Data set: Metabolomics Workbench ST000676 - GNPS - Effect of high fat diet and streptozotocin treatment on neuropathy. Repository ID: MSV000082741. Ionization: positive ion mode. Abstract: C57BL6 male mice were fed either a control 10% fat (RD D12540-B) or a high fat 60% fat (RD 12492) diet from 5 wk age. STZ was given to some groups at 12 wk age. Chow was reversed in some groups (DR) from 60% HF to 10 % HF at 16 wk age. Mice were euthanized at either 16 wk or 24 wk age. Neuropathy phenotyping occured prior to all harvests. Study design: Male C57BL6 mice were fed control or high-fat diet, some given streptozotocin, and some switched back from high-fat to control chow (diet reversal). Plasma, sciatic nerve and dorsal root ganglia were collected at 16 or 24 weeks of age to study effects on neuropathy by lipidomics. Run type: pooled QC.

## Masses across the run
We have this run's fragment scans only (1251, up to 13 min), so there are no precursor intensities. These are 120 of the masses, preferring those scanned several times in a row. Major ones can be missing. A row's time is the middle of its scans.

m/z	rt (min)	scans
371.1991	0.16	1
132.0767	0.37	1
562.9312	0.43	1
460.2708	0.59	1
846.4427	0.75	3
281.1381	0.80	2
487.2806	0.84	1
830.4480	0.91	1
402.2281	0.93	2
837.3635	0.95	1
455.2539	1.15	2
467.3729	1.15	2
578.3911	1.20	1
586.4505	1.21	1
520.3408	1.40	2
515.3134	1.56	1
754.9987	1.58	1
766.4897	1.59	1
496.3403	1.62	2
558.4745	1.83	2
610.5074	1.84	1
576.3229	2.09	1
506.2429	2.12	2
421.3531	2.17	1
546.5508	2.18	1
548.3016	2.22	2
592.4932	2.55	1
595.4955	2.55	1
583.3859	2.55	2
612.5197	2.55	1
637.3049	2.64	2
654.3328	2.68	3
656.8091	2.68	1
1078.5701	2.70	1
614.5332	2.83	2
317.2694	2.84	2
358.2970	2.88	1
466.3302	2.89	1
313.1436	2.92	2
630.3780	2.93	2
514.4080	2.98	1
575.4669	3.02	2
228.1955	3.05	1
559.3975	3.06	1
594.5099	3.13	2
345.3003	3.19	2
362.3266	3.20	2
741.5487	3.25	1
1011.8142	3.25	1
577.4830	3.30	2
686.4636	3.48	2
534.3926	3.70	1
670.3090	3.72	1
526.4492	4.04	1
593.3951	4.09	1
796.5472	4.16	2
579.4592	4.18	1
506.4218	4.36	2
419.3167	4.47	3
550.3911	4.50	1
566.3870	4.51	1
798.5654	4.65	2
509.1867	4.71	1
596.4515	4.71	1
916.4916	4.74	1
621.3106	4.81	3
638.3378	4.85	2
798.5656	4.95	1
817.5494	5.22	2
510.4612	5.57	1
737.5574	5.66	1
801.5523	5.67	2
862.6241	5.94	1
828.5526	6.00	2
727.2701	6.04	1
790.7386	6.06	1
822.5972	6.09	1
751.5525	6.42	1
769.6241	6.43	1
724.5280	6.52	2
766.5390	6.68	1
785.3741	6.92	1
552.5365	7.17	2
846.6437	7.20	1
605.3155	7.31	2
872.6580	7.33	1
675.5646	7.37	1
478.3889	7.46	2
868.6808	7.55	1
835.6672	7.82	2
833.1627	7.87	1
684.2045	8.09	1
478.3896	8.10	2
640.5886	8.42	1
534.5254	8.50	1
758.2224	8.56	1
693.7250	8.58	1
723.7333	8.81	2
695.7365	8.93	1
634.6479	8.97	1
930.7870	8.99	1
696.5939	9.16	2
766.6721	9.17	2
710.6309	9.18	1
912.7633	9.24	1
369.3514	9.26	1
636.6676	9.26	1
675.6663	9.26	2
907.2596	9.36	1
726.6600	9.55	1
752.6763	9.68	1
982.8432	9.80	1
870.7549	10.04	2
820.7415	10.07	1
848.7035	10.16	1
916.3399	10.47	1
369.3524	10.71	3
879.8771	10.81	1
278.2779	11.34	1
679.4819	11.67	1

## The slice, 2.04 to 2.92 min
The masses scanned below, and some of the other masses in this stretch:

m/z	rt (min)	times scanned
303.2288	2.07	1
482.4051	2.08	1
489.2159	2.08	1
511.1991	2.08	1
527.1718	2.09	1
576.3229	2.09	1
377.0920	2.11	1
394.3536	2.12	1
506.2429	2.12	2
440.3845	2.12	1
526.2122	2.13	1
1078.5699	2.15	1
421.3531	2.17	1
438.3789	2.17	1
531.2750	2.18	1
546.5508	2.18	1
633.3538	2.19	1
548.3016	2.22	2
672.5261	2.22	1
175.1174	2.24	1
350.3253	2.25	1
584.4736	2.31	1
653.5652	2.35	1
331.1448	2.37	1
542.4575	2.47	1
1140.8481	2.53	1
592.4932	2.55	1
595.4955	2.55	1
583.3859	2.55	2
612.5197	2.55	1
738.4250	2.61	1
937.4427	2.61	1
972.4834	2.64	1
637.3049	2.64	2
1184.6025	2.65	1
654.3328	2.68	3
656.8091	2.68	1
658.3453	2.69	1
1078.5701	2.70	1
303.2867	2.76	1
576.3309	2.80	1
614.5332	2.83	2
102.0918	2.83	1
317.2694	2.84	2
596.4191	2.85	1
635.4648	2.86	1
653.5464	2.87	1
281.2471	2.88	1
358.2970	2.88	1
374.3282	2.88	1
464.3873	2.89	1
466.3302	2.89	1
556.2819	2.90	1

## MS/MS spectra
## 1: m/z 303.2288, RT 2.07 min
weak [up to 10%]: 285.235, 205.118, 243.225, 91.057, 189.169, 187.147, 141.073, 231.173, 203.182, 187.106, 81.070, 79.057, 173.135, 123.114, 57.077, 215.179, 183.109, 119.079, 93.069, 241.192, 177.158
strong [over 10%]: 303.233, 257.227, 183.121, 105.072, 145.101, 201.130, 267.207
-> Precursor loses 2 H2O to 267.207. By mass alone: 81.070 C6H9+.

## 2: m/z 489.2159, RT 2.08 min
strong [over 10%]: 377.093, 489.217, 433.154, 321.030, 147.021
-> Ion formula probably C23H39O7P2+. This ion alone may not settle the call. (p = 0.72).
Peak assignments:
- 489.217: C23H39O7P2+ (precursor)
- 433.154: C19H31O7P2+ (C4H8 lost)
- 377.093: C15H23O7P2+
- 321.030: C11H15O7P2+
- 147.021: C5H8O3P+

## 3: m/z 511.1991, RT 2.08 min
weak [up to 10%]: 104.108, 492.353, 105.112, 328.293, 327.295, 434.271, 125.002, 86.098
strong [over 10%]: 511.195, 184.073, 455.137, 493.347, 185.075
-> Precursor loses C4H8 to 455.137. By mass alone: 104.108 C5H14NO+. Commonly read as 104.108 (choline), though other structures fit.

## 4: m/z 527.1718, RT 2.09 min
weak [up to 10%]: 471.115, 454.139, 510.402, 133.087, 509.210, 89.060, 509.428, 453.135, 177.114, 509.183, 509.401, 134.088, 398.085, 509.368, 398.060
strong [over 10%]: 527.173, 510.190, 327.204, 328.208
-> Ion formula probably C23H38KO7P2+. This ion alone may not settle the call.

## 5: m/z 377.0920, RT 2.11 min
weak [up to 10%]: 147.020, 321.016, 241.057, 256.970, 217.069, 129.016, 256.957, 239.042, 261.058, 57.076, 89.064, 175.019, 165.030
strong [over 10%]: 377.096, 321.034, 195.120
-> Probably not a sample metabolite as such: iron adduct ion, FeC17H23NO5+. A better scan would help confirm this. (p = 0.78)

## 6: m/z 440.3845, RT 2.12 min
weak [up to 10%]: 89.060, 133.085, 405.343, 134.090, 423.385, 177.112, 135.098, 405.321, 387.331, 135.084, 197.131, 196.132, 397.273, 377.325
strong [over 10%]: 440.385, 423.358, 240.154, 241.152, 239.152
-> Precursor loses NH3 to 423.358. By mass alone: 89.060 C4H9O2+. Commonly read as 89.060 (polyethylene glycol unit), though other structures fit.

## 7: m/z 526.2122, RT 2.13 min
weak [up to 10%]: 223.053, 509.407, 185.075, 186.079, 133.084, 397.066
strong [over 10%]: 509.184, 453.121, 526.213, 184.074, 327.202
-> Precursor loses NH3 to 509.184.

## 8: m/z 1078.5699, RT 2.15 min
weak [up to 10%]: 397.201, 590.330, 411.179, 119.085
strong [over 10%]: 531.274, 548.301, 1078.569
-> Ion formula probably C66H80NO12+. This ion alone may not settle the call. Much of the strong signal is not assigned to this ion.

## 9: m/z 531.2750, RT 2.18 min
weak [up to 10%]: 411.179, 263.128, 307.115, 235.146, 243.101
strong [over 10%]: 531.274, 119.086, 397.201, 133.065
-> Ion formula probably C33H39O6+. This ion alone may not settle the call. (p = 0.86).
Peak assignments:
- 531.274: C33H39O6+ (precursor)
- 411.179: C24H27O6+
- 397.201: C24H29O5+
- 263.128: C15H19O4+
- 133.065: C9H9O+
- 119.086: C9H11+

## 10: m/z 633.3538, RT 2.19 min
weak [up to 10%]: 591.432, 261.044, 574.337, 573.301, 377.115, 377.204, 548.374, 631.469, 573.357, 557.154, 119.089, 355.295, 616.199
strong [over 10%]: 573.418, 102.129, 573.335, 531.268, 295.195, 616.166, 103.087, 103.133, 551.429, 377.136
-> Precursor loses C2H4O2 to 573.335. By mass alone: 103.087 C4H11N2O+.

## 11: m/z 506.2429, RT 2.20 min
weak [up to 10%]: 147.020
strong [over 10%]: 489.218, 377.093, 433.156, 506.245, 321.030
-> Ion C23H42NO7P2+, likely [M+NH4]+ of C23H38O7P2; structure open. (p = 0.81).
Peak assignments:
- 506.245: C23H42NO7P2+ (precursor)
- 489.218: C23H39O7P2+ (NH3 lost)
- 433.156: C19H31O7P2+ (C4H11N lost)
- 377.093: C15H23O7P2+
- 321.030: C11H15O7P2+
- 147.020: C5H8O3P+
Candidates for C23H38O7P2 [M+NH4]+, with the chance of each:
- CC(C)(C)c1cc(C(C)(C)C)c(OP2OCC3(CO2)COP(=O)(O)OC3)c(C(C)(C)C)c1 (in silico) 0.18
- not listed 0.82

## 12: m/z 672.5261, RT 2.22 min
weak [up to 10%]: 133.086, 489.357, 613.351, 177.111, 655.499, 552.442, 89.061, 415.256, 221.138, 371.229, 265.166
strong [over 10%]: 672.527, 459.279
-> Ion C34H74NO11+, likely [M+NH4]+ of C34H70O11; structure open. (p = 0.86). Likely class: Organooxygen compounds.
Peak assignments:
- 672.527: C34H74NO11+ (precursor)
- 655.499: C34H71O11+ (NH3 lost)
- 459.279: C20H43O11+
- 371.229: C16H35O9+
- 221.138: C10H21O5+
- 133.086: C6H13O3+
- 89.061: C4H9O2+
Candidates for C34H70O11 [M+NH4]+, with the chance of each:
- CCCCCCCCCCCCCCOCCOCCOCCOCCOCCOCCOCCOCCOCCOCCO 0.35
- CCCCCCCCCCCCC(C)OCCOCCOCCOCCOCCOCCOCCOCCOCCOCCO (in silico) 0.05
- not listed 0.60

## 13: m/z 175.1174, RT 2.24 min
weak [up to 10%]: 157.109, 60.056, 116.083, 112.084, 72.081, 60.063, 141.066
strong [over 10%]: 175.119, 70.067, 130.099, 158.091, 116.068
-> Precursor loses NH3 to 158.091. By mass alone: 72.081 C4H10N+.

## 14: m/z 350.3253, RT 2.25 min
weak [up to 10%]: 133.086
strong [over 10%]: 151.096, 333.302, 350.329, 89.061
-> Tentatively 2-[2-(2-tridecoxyethoxy)ethoxy]ethanol, CCCCCCCCCCCCCOCCOCCOCCO or a related isomer (C19H40O4, [M+NH4]+). (p = 0.51).
Peak assignments:
- 350.329: C19H44NO4+ (precursor)
- 333.302: C19H41O4+ (NH3 lost)
- 151.096: C6H15O4+

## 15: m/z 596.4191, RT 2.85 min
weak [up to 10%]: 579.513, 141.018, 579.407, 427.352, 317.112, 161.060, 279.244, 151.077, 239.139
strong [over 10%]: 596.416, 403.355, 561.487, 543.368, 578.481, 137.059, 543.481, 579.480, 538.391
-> Ion C33H58NO8+, likely [M+NH4]+ of C33H54O8; structure open.

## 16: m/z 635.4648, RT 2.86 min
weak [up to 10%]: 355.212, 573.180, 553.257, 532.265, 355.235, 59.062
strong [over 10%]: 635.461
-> Ion formula probably C36H68KO6+. This ion alone may not settle the call.

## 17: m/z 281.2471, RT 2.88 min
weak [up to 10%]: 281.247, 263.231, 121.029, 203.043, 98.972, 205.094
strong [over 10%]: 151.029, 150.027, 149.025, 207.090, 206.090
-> Ion formula probably C18H33O2+. This ion alone may not settle the call. Much of the strong signal is not assigned to this ion.

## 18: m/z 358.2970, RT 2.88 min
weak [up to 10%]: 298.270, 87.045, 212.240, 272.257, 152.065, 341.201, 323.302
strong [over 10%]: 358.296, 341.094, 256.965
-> Ion formula probably C20H40NO4+. A better scan would help confirm this.

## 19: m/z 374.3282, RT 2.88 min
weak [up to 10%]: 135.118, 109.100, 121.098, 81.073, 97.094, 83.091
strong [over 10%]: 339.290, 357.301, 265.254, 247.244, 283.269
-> Ion formula probably C21H44NO4+. This ion alone may not settle the call. (p = 0.80).
Peak assignments:
- 357.301: C21H41O4+ (NH3 lost)
- 339.290: C21H39O3+ (H2O + NH3 lost)

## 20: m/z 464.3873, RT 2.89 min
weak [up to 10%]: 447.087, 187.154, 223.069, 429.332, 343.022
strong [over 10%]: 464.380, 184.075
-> Tentative formulas, best first: C32H50NO+, score 0.14.

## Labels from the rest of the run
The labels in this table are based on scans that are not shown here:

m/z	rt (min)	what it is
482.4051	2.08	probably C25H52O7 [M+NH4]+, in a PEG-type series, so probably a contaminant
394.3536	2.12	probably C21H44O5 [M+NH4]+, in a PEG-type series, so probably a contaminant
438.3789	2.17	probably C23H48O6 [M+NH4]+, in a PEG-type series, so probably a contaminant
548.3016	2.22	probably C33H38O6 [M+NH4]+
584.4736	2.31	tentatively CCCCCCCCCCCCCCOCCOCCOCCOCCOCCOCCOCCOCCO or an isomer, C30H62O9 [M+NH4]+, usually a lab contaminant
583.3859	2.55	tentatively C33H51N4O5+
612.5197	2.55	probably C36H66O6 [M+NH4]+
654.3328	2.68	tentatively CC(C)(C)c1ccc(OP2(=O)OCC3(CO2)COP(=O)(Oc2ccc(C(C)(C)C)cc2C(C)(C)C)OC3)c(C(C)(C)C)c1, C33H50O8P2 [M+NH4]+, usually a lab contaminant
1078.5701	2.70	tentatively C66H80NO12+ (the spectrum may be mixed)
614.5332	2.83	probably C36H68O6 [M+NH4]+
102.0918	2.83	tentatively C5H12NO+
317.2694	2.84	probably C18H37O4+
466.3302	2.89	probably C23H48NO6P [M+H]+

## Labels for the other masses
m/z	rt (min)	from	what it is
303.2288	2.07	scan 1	no label
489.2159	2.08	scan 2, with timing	probably [M+H]+ of the molecule that gives 506.2429 (C23H38O7P2)
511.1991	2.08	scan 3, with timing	probably [M+Na]+ of the molecule that gives 506.2429 (C23H38O7P2)
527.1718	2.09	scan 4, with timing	probably [M+K]+ of the molecule that gives 506.2429 (C23H38O7P2)
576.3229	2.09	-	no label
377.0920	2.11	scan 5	probably an iron adduct ion
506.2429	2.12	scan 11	probably C23H38O7P2 [M+NH4]+
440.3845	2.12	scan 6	no label
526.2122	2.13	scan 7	no label
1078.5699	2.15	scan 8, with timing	probably [2M+NH4]+ of the molecule that gives 548.3016 (C33H38O6)
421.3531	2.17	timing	probably [M+H]+ of the molecule that gives 438.3789 (C23H48O6), in a PEG-type series, so probably a contaminant
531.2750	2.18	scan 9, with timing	probably [M+H]+ of the molecule that gives 548.3016 (C33H38O6)
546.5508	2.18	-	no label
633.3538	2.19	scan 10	no label
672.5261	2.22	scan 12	probably C34H70O11 [M+NH4]+
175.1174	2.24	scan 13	no label
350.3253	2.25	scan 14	tentatively 2-[2-(2-tridecoxyethoxy)ethoxy]ethanol or an isomer, C19H40O4 [M+NH4]+, usually a lab contaminant
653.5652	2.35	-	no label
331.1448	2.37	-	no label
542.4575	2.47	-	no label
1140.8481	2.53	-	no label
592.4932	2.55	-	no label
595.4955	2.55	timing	probably [M+H]+ of the molecule that gives 612.5197 (C36H66O6)
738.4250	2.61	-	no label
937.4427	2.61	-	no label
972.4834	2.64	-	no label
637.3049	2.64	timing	probably [M+H]+ of the molecule that gives 654.3328 (C33H50O8P2), usually a lab contaminant
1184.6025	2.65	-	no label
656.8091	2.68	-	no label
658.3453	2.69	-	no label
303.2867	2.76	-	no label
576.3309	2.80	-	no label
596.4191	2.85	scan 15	probably C33H54O8 [M+NH4]+
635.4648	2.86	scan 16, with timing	probably [M+K]+ of the molecule that gives 614.5332 (C36H68O6)
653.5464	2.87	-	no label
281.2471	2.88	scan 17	tentatively C18H33O2+ (the spectrum may be mixed)
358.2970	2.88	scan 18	tentatively C20H40NO4+
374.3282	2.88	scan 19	tentatively C21H44NO4+
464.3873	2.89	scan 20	no label
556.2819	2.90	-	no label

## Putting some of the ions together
- At 2.12 min, 4 masses probably come from one molecule, C23H38O7P2: 506.2429 [M+NH4]+, 489.2159 [M+H]+, 511.1991 [M+Na]+ and 527.1718 [M+K]+.
- At 2.17 min, 2 masses probably come from one molecule, C23H48O6, in a PEG-type series, so probably a contaminant: 438.3789 [M+NH4]+ and 421.3531 [M+H]+.
- At 2.22 min, 3 masses probably come from one molecule, C33H38O6: 548.3016 [M+NH4]+, 531.2750 [M+H]+ and 1078.5699 [2M+NH4]+.
- At 2.55 min, 2 masses probably come from one molecule, C36H66O6: 612.5197 [M+NH4]+ and 595.4955 [M+H]+.
- At 2.68 min, 2 masses probably come from one molecule, tentatively CC(C)(C)c1ccc(OP2(=O)OCC3(CO2)COP(=O)(Oc2ccc(C(C)(C)C)cc2C(C)(C)C)OC3)c(C(C)(C)C)c1 (C33H50O8P2), usually a lab contaminant: 654.3328 [M+NH4]+ and 637.3049 [M+H]+.
- At 2.83 min, 2 masses probably come from one molecule, C36H68O6: 614.5332 [M+NH4]+ and 635.4648 [M+K]+.